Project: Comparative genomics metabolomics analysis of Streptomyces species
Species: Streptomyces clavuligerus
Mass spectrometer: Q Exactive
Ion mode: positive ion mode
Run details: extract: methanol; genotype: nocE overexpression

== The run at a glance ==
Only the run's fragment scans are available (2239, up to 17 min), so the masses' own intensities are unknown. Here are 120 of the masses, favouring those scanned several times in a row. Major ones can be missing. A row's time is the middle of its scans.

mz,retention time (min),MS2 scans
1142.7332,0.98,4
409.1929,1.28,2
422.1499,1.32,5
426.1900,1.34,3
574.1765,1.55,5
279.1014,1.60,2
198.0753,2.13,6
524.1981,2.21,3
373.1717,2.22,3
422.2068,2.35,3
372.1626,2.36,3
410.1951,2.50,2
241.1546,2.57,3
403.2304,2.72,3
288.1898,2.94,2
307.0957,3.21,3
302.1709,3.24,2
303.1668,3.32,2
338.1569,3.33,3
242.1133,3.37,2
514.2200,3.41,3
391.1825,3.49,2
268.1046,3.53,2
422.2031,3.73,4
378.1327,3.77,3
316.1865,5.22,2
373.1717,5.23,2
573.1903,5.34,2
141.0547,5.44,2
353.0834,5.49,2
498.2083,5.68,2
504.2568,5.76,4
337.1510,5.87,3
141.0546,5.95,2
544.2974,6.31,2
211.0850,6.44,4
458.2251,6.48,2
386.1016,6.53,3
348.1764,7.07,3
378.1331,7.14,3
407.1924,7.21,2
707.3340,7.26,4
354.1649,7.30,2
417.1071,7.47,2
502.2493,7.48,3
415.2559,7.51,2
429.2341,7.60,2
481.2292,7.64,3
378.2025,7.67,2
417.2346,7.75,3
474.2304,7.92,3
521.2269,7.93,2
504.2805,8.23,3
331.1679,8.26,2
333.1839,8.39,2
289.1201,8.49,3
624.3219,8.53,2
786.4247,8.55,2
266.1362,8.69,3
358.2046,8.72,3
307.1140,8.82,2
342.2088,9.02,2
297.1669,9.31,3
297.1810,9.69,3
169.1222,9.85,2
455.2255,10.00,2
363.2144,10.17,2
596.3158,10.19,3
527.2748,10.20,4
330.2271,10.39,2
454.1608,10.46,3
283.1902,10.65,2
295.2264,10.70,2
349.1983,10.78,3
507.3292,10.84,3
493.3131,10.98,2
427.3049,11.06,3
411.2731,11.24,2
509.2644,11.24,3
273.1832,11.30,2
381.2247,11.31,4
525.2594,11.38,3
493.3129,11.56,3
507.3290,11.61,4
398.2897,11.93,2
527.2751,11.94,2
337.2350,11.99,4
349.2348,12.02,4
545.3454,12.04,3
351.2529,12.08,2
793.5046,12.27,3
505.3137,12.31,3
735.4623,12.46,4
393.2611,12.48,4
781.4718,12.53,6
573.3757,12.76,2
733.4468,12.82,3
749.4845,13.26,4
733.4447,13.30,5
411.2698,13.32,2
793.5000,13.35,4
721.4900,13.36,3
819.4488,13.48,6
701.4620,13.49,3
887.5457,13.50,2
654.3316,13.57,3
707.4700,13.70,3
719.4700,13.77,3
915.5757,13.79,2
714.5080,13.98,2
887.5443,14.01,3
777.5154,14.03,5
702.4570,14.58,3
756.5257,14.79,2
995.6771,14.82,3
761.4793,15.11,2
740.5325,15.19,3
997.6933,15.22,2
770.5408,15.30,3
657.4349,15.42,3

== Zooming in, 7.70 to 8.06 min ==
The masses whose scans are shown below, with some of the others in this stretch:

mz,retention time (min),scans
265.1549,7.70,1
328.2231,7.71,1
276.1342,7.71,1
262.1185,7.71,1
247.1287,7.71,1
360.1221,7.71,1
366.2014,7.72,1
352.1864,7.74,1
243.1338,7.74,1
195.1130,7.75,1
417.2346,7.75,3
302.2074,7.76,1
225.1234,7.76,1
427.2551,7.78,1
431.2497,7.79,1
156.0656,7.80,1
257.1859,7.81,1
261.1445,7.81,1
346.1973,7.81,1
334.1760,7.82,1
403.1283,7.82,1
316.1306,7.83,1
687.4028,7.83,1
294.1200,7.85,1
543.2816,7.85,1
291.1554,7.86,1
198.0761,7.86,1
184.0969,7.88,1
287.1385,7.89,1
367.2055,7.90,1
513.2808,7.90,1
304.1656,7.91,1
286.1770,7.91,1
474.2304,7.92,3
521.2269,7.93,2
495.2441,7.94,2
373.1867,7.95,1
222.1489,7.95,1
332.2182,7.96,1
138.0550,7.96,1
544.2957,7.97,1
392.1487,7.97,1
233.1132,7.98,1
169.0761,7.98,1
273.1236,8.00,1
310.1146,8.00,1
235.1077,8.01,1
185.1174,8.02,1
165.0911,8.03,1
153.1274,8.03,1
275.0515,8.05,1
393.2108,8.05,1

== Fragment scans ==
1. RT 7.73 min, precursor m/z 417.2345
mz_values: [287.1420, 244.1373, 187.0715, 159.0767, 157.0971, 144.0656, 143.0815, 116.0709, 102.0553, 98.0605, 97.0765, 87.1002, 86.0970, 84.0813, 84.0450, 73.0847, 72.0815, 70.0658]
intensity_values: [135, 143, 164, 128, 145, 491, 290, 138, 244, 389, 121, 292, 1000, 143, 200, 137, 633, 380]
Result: Small ions: 159.0767 C6H11N2O3+, 157.0971 C7H13N2O2+, 144.0656 C6H10NO3+, 143.0815 C6H11N2O2+, 116.0709 C5H10NO2+, 102.0553 C4H8NO2+, 98.0605 C5H8NO+, 97.0765 C5H9N2+, 86.0970 C5H12N+, 84.0813 C5H10N+, 84.0450 C4H6NO+.

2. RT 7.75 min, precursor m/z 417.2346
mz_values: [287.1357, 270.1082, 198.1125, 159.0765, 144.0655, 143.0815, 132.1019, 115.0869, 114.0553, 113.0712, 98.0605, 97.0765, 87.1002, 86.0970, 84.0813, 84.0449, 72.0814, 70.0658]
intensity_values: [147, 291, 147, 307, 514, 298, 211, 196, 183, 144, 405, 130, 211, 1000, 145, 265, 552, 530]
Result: Ion formula probably C18H33N4O7+. The call may need more than this one scan. (p = 0.63).
Fragment ions:
287.1357 = C11H19N4O5+
270.1082 = C11H16N3O5+
198.1125 = C10H16NO3+
159.0765 = C6H11N2O3+
144.0655 = C6H10NO3+
143.0815 = C6H11N2O2+
132.1019 = C6H14NO2+
115.0869 = C5H11N2O+
114.0553 = C5H8NO2+
113.0712 = C5H9N2O+
98.0605 = C5H8NO+
97.0765 = C5H9N2+
86.0970 = C5H12N+
84.0813 = C5H10N+
84.0449 = C4H6NO+
72.0814 = C4H10N+
70.0658 = C4H8N+

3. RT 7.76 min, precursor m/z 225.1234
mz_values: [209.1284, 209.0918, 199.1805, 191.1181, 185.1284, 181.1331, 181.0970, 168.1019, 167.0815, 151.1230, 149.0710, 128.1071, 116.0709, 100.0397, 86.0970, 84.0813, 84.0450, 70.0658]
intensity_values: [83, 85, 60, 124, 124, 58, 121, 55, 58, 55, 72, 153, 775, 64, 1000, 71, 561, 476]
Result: Ion formula probably C11H17N2O3+. (p = 0.78).
Fragment ions:
209.0918 = C10H13N2O3+
181.1331 = C10H17N2O+
181.0970 = C9H13N2O2+
168.1019 = C9H14NO2+
167.0815 = C8H11N2O2+
151.1230 = C9H15N2+
149.0710 = C8H9N2O+
128.1071 = C7H14NO+
116.0709 = C5H10NO2+
100.0397 = C4H6NO2+
86.0970 = C5H12N+
84.0813 = C5H10N+
84.0450 = C4H6NO+
70.0658 = C4H8N+

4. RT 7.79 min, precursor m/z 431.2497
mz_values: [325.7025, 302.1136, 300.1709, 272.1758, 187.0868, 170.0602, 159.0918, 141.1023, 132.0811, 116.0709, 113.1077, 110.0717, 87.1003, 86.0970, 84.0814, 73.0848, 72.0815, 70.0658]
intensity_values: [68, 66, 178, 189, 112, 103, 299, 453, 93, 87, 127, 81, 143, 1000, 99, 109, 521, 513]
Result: Ion C19H35N4O7+, likely [M+H]+ of C19H34N4O7; structure open. This scan alone may not settle the call. (p = 0.82).
Fragment ions:
300.1709 = C17H22N3O2+
272.1758 = C16H22N3O+
187.0868 = C11H11N2O+
170.0602 = C11H8NO+
159.0918 = C10H11N2+
141.1023 = C7H13N2O+
132.0811 = C9H10N+
116.0709 = C5H10NO2+
113.1077 = C6H13N2+
110.0717 = C5H8N3+
86.0970 = C5H12N+
84.0814 = C5H10N+
72.0815 = C4H10N+
70.0658 = C4H8N+

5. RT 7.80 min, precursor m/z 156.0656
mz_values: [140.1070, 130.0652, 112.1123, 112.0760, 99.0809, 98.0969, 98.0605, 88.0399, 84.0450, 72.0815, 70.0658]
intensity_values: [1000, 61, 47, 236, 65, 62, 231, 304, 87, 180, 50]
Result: Ion formula C7H10NO3+; adduct and structure open. Some main peaks are unassigned, so the spectrum may be mixed.

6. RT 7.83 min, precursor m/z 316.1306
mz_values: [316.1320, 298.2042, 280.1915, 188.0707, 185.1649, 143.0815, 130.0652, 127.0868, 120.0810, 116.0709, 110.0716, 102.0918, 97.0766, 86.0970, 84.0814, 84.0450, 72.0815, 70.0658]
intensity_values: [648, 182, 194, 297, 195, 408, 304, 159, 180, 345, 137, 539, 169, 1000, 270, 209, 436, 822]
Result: Small ions: 143.0815 C6H11N2O2+, 130.0652 C9H8N+, 127.0868 C6H11N2O+, 120.0810 C8H10N+, 116.0709 C5H10NO2+, 110.0716 C5H8N3+, 102.0918 C5H12NO+, 97.0766 C5H9N2+, 86.0970 C5H12N+, 84.0814 C5H10N+, 84.0450 C4H6NO+.

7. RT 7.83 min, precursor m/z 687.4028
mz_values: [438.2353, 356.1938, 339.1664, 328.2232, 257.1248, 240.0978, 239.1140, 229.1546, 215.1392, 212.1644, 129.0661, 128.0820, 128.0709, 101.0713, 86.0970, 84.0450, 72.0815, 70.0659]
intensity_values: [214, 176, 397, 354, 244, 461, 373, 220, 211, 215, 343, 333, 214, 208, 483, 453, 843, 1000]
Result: Small ions: 129.0661 C5H9N2O2+, 128.0820 C5H10N3O+, 128.0709 C6H10NO2+, 101.0713 C4H9N2O+, 86.0970 C5H12N+, 84.0450 C4H6NO+.

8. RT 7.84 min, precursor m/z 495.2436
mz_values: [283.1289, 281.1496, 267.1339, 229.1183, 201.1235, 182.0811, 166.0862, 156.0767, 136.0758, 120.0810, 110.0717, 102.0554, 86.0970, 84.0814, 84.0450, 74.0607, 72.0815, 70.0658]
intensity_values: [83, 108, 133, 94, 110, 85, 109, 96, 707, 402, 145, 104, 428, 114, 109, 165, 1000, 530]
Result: Ion formula probably C21H36N4NaO8+. Another ion of the same compound would help confirm this. (p = 0.50).
Fragment ions:
283.1289 = C13H19N2O5+
281.1496 = C14H21N2O4+
267.1339 = C13H19N2O4+
229.1183 = C10H17N2O4+
201.1235 = C9H17N2O3+
182.0811 = C9H12NO3+
166.0862 = C9H12NO2+
156.0767 = C6H10N3O2+
136.0758 = C8H10NO+
120.0810 = C8H10N+
110.0717 = C5H8N3+
102.0554 = C4H8NO2+
86.0970 = C5H12N+
84.0814 = C5H10N+
84.0450 = C4H6NO+
74.0607 = C3H8NO+
72.0815 = C4H10N+
70.0658 = C4H8N+

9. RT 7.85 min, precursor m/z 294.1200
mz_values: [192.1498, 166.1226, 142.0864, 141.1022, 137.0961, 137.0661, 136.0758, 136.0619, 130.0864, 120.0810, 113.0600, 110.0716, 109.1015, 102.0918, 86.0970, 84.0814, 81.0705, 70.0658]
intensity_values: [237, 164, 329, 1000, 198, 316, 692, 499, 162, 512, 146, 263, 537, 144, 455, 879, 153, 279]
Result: Formula candidates: C12H16N5O4+, score 0.43. Small ions: 142.0864 C7H12NO2+, 141.1022 C7H13N2O+, 137.0961 C9H13O+, 136.0758 C8H10NO+, 136.0619 C5H6N5+, 130.0864 C6H12NO2+, 120.0810 C8H10N+, 113.0600 C6H9O2+, 110.0716 C5H8N3+, 109.1015 C8H13+, 102.0918 C5H12NO+, 86.0970 C5H12N+, 84.0814 C5H10N+, 81.0705 C6H9+.

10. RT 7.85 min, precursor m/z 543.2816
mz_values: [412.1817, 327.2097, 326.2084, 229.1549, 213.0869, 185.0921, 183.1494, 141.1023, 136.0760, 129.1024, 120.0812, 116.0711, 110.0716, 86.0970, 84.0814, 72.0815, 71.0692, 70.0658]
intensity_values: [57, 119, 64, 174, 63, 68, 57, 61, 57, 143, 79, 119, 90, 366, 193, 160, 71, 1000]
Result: Small ions: 141.1023 C7H13N2O+, 136.0760 C8H10NO+, 129.1024 C6H13N2O+, 120.0812 C8H10N+, 116.0711 C5H10NO2+, 110.0716 C5H8N3+, 86.0970 C5H12N+, 84.0814 C5H10N+.

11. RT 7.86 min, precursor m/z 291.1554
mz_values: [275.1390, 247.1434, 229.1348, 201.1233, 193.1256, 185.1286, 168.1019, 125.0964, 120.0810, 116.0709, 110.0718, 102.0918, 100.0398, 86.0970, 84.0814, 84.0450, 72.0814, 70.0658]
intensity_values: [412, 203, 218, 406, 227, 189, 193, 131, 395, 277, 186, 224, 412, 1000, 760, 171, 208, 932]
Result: Small ions: 125.0964 C8H13O+, 116.0709 C5H10NO2+, 110.0718 C5H8N3+, 102.0918 C5H12NO+, 100.0398 C4H6NO2+, 86.0970 C5H12N+, 84.0814 C5H10N+, 84.0450 C4H6NO+.

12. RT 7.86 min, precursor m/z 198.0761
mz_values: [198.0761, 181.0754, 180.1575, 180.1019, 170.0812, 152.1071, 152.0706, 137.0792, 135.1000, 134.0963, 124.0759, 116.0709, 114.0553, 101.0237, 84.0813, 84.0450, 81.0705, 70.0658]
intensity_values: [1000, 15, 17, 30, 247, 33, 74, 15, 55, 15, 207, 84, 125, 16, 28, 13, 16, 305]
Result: Likely Succinyl-L-proline, O=C(O)CCC(=O)N1CCCC1C(=O)O (C9H13NO5, [M+H-H2O]+). (p = 0.84). Likely class: Carboxylic acids and derivatives.
Structure candidates for C9H13NO5 [M+H-H2O]+, most likely first:
Succinyl-L-proline, O=C(O)CCC(=O)N1CCCC1C(=O)O (84%)
other (16%)
Fragment ions:
198.0761 = C9H12NO4+ precursor
170.0812 = C8H12NO3+
152.0706 = C8H10NO2+
124.0759 = C7H10NO+
116.0709 = C5H10NO2+ (*N1CCCC1C(=O)O)
114.0553 = C5H8NO2+ (*N1CCCC1C(=O)O)
101.0237 = C4H5O3+ (*C(=O)CCC(=O)O)
84.0813 = C5H10N+
84.0450 = C4H6NO+
81.0705 = C6H9+
70.0658 = C4H8N+ pyrrolinium (proline/pyrrolidine immonium)

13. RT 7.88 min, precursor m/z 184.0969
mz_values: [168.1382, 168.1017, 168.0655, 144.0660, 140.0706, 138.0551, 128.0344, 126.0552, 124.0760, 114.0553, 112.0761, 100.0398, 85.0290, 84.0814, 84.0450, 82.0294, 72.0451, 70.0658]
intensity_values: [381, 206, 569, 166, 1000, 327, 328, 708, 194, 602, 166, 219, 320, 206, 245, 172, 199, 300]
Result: Ion formula probably C9H14NO3+. (p = 0.77).
Fragment ions:
168.0655 = C8H10NO3+
144.0660 = C6H10NO3+
140.0706 = C7H10NO2+
138.0551 = C7H8NO2+
128.0344 = C5H6NO3+
126.0552 = C6H8NO2+
124.0760 = C7H10NO+
114.0553 = C5H8NO2+
112.0761 = C6H10NO+
100.0398 = C4H6NO2+
85.0290 = C4H5O2+
84.0814 = C5H10N+
84.0450 = C4H6NO+
82.0294 = C4H4NO+
72.0451 = C3H6NO+
70.0658 = C4H8N+

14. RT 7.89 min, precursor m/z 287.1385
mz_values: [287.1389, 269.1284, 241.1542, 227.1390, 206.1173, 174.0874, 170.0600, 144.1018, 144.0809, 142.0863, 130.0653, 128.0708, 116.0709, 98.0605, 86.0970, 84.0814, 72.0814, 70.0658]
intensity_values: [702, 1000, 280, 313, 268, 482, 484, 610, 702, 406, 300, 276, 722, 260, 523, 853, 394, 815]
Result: Ion C16H19N2O3+, likely [M+H]+ of C16H18N2O3; structure open. (p = 0.85).
Fragment ions:
287.1389 = C16H19N2O3+ precursor
269.1284 = C16H17N2O2+
206.1173 = C12H16NO2+
170.0600 = C11H8NO+
144.1018 = C7H14NO2+
144.0809 = C10H10N+
142.0863 = C7H12NO2+
130.0653 = C9H8N+
128.0708 = C6H10NO2+
116.0709 = C5H10NO2+
98.0605 = C5H8NO+
86.0970 = C5H12N+
84.0814 = C5H10N+
72.0814 = C4H10N+
70.0658 = C4H8N+

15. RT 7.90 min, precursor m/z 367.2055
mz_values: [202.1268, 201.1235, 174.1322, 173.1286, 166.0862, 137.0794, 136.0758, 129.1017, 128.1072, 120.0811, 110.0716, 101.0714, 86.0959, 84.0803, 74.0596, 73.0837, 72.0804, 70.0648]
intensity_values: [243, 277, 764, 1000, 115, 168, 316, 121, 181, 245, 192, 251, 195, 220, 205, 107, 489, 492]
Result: Small ions: 173.1286 C8H17N2O2+, 136.0758 C8H10NO+, 128.1072 C7H14NO+, 120.0811 C8H10N+, 110.0716 C5H8N3+, 101.0714 C4H9N2O+, 74.0596 C3H8NO+, 72.0804 C4H10N+, 70.0648 C4H8N+.

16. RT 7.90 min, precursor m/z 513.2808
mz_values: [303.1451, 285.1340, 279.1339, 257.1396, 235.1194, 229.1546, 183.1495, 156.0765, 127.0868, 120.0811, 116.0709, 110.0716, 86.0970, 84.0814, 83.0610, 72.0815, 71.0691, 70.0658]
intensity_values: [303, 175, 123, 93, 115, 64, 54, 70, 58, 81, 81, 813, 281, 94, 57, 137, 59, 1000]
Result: Small ions: 156.0765 C6H10N3O2+, 127.0868 C6H11N2O+, 120.0811 C8H10N+, 116.0709 C5H10NO2+, 110.0716 C5H8N3+, 86.0970 C5H12N+, 84.0814 C5H10N+, 83.0610 C4H7N2+.

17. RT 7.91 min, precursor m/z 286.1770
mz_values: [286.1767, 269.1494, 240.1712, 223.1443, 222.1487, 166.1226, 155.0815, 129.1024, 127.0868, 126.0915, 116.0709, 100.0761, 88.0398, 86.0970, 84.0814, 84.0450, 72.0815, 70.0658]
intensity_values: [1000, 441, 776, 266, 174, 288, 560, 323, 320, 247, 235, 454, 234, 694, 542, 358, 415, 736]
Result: Neutral losses: CH2O2 to 240.1712. Small ions: 166.1226 C10H16NO+, 155.0815 C7H11N2O2+, 129.1024 C6H13N2O+, 127.0868 C6H11N2O+, 126.0915 C7H12NO+, 116.0709 C5H10NO2+, 100.0761 C5H10NO+, 88.0398 C3H6NO2+, 86.0970 C5H12N+, 84.0814 C5H10N+, 84.0450 C4H6NO+.

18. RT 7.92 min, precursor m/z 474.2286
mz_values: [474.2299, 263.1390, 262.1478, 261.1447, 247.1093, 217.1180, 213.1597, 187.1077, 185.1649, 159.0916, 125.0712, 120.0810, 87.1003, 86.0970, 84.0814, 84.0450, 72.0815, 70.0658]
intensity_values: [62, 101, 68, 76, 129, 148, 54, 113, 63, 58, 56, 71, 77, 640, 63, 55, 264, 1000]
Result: Small ions: 159.0916 C10H11N2+, 125.0712 C6H9N2O+, 120.0810 C8H10N+, 86.0970 C5H12N+, 84.0814 C5H10N+, 84.0450 C4H6NO+.

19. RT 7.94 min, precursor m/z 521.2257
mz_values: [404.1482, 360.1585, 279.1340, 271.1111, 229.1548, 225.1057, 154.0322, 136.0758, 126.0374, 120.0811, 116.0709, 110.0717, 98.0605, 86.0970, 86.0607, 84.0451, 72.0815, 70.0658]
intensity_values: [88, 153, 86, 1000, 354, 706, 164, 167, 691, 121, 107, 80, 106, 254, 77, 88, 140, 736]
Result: Small ions: 136.0758 C8H10NO+, 120.0811 C8H10N+, 116.0709 C5H10NO2+, 110.0717 C5H8N3+, 98.0605 C5H8NO+, 86.0970 C5H12N+, 86.0607 C4H8NO+.

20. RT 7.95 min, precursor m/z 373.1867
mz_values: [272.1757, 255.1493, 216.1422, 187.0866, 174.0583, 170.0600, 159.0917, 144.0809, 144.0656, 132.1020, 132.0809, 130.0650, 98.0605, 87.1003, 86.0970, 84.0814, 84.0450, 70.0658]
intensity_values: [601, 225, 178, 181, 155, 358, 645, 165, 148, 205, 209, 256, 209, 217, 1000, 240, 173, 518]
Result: Formula candidates: C19H25N4O4+, score 0.43. Small ions: 159.0917 C10H11N2+, 144.0809 C10H10N+, 144.0656 C6H10NO3+, 132.1020 C6H14NO2+, 132.0809 C9H10N+, 130.0650 C9H8N+, 98.0605 C5H8NO+, 86.0970 C5H12N+, 84.0814 C5H10N+, 84.0450 C4H6NO+.

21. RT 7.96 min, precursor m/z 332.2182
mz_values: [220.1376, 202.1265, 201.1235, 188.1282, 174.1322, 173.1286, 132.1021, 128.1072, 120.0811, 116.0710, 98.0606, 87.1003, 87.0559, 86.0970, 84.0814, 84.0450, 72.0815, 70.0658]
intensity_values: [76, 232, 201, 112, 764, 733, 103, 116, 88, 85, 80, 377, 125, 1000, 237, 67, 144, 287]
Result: Tentatively Ser-Ile-Leu, CCC(C)C(NC(=O)C(N)CO)C(=O)NC(CC(C)C)C(=O)O or a related isomer (C15H29N3O5, [M+H]+). (p = 0.51). Likely class: Carboxylic acids and derivatives.
Fragment ions:
201.1235 = C9H17N2O3+
188.1282 = C9H18NO3+
173.1286 = C8H17N2O2+
132.1021 = C6H14NO2+
128.1072 = C7H14NO+
120.0811 = C8H10N+
116.0710 = C5H10NO2+
98.0606 = C5H8NO+
87.0559 = C3H7N2O+
86.0970 = C5H12N+
84.0814 = C5H10N+
84.0450 = C4H6NO+
72.0815 = C4H10N+
70.0658 = C4H8N+

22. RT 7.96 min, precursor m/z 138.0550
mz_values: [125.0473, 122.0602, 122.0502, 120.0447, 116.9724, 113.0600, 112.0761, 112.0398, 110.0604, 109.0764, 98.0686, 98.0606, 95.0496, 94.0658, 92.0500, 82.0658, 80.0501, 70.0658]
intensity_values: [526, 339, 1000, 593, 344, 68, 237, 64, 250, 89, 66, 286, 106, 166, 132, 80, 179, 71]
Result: Ion formula C7H8NO2+; adduct and structure open. May be an in-source fragment. (p = 0.99).
Fragment ions:
125.0473 = C6H7NO2+•
120.0447 = C7H6NO+
112.0398 = C5H6NO2+
110.0604 = C6H8NO+
95.0496 = C6H7O+
94.0658 = C6H8N+
92.0500 = C6H6N+
82.0658 = C5H8N+
80.0501 = C5H6N+

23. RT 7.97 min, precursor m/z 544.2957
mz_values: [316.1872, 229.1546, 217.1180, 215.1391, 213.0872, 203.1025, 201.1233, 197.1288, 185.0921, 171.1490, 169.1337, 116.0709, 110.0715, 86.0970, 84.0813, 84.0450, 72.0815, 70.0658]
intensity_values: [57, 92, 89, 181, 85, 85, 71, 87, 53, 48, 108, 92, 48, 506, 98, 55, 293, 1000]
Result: Ion formula probably C24H42N5O9+. (p = 0.74).
Fragment ions:
316.1872 = C14H26N3O5+
229.1546 = C11H21N2O3+
217.1180 = C9H17N2O4+
215.1391 = C10H19N2O3+
213.0872 = C9H13N2O4+
203.1025 = C8H15N2O4+
201.1233 = C9H17N2O3+
197.1288 = C10H17N2O2+
185.0921 = C8H13N2O3+
171.1490 = C9H19N2O+
169.1337 = C9H17N2O+
116.0709 = C5H10NO2+
110.0715 = C5H8N3+
86.0970 = C5H12N+
84.0813 = C5H10N+
84.0450 = C4H6NO+
72.0815 = C4H10N+
70.0658 = C4H8N+

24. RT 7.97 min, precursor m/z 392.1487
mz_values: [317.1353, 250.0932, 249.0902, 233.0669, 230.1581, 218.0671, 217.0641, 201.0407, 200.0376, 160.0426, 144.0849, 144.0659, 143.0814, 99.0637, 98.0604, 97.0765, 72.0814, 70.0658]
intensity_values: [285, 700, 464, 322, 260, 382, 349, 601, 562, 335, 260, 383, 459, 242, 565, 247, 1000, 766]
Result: Small ions: 144.0659 C6H10NO3+, 143.0814 C6H11N2O2+, 98.0604 C5H8NO+, 97.0765 C5H9N2+.

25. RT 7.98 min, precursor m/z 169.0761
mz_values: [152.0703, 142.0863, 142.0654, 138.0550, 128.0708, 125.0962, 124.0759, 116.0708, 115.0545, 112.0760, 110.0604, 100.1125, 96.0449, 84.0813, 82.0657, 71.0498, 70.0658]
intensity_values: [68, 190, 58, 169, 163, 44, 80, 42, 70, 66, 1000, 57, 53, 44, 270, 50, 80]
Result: Ion formula probably C11H9N2+. May be an in-source fragment. Some main peaks are unassigned, so the spectrum may be mixed.

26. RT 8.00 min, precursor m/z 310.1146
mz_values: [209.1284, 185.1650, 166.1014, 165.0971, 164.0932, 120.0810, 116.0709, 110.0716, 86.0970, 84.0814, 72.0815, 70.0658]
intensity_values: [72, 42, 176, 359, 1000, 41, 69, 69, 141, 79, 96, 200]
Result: [M+H]+ of C12H15N5O5; best candidate, uncertain: CN(C)c1ncnc2c1ncn2C1OC(C(=O)O)C(O)C1O. This scan alone may not settle the call. (p = 0.62).
Structure candidates for C12H15N5O5 [M+H]+, most likely first:
CN(C)c1ncnc2c1ncn2C1OC(C(=O)O)C(O)C1O (62%)
other (38%)
Fragment ions:
164.0932 = C7H10N5+
120.0810 = C8H10N+
116.0709 = C5H10NO2+
110.0716 = C5H8N3+
86.0970 = C5H12N+
84.0814 = C5H10N+
72.0815 = C4H10N+
70.0658 = C4H8N+

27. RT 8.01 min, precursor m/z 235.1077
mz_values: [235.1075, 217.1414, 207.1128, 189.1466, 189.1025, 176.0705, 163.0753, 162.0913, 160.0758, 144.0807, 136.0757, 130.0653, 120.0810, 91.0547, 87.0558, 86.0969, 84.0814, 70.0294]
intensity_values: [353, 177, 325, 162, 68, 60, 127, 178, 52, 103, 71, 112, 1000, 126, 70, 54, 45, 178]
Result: Tentatively CYCLO(-PHE-SER), O=C1NC(Cc2ccccc2)C(=O)NC1CO or a related isomer (C12H14N2O3, [M+H]+). (p = 0.68). Likely class: Carboxylic acids and derivatives.
Fragment ions:
235.1075 = C12H15N2O3+ precursor
207.1128 = C11H15N2O2+
189.1025 = C11H13N2O+
176.0705 = C10H10NO2+
163.0753 = C10H11O2+
162.0913 = C10H12NO+
160.0758 = C10H10NO+
144.0807 = C10H10N+
136.0757 = C8H10NO+
130.0653 = C9H8N+
120.0810 = C8H10N+
91.0547 = C7H7+
87.0558 = C3H7N2O+
84.0814 = C5H10N+
70.0294 = C3H4NO+

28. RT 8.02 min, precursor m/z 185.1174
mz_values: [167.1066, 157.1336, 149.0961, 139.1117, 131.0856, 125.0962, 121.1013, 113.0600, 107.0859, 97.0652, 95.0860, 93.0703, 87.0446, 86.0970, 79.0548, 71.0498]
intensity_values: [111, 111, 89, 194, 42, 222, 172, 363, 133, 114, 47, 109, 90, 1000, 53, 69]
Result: Neutral losses: H2O to 167.1066, CH2O2 to 139.1117, C2H4O2 to 125.0962, CH2O2 + H2O to 121.1013. Small ions: 139.1117 C9H15O+, 125.0962 C8H13O+, 121.1013 C9H13+, 113.0600 C6H9O2+, 107.0859 C8H11+, 97.0652 C6H9O+, 93.0703 C7H9+, 87.0446 C4H7O2+, 79.0548 C6H7+.

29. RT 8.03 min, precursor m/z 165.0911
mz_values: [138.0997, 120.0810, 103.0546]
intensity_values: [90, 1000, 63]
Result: Small ions: 120.0810 C8H10N+, 103.0546 C8H7+.

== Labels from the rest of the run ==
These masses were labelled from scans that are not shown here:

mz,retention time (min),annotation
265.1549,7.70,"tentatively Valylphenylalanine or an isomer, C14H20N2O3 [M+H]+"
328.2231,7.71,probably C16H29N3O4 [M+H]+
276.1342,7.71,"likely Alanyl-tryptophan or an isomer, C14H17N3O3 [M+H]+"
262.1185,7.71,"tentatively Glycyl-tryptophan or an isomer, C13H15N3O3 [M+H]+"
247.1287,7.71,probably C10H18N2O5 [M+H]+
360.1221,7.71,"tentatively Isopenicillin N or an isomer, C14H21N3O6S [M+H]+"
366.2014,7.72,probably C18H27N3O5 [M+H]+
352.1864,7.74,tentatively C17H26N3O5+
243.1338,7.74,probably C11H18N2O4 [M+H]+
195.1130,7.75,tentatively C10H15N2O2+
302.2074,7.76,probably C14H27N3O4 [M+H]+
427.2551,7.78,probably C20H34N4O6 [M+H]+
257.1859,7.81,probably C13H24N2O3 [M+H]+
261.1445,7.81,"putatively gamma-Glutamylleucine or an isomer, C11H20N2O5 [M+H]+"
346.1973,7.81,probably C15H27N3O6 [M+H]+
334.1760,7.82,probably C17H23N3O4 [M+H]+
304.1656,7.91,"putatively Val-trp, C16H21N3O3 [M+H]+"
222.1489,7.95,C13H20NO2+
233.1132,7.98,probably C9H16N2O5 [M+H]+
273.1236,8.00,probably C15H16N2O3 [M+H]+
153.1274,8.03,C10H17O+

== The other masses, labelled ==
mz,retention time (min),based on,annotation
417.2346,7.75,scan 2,tentatively C18H33N4O7+
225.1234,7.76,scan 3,tentatively C11H17N2O3+
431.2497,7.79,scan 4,probably C19H34N4O7 [M+H]+
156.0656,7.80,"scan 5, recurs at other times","probably C7H10NO3+ (the spectrum may be mixed) (perhaps background, or a peak's tail)"
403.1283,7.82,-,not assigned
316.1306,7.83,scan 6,not assigned
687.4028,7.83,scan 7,not assigned
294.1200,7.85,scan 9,not assigned
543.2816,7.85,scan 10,not assigned
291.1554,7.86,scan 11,not assigned
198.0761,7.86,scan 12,"likely Succinyl-L-proline, C9H13NO5 [M+H-H2O]+"
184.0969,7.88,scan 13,tentatively C9H14NO3+
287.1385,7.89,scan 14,probably C16H18N2O3 [M+H]+
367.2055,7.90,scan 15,not assigned
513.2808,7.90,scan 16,not assigned
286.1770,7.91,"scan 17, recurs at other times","not assigned (perhaps background, or a peak's tail)"
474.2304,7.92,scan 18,not assigned
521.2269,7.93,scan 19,not assigned
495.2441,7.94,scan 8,tentatively C21H36N4NaO8+
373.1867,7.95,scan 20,not assigned
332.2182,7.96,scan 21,"tentatively Ser-Ile-Leu or an isomer, C15H29N3O5 [M+H]+"
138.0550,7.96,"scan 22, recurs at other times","C7H8NO2+ (perhaps background, or a peak's tail)"
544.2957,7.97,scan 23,tentatively C24H42N5O9+
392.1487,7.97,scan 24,not assigned
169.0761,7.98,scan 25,tentatively C11H9N2+ (the spectrum may be mixed)
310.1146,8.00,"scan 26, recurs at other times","tentatively CN(C)c1ncnc2c1ncn2C1OC(C(=O)O)C(O)C1O, C12H15N5O5 [M+H]+ (perhaps background, or a peak's tail)"
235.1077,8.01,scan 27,"tentatively CYCLO(-PHE-SER) or an isomer, C12H14N2O3 [M+H]+"
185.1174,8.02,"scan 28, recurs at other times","not assigned (perhaps background, or a peak's tail)"
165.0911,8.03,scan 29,not assigned
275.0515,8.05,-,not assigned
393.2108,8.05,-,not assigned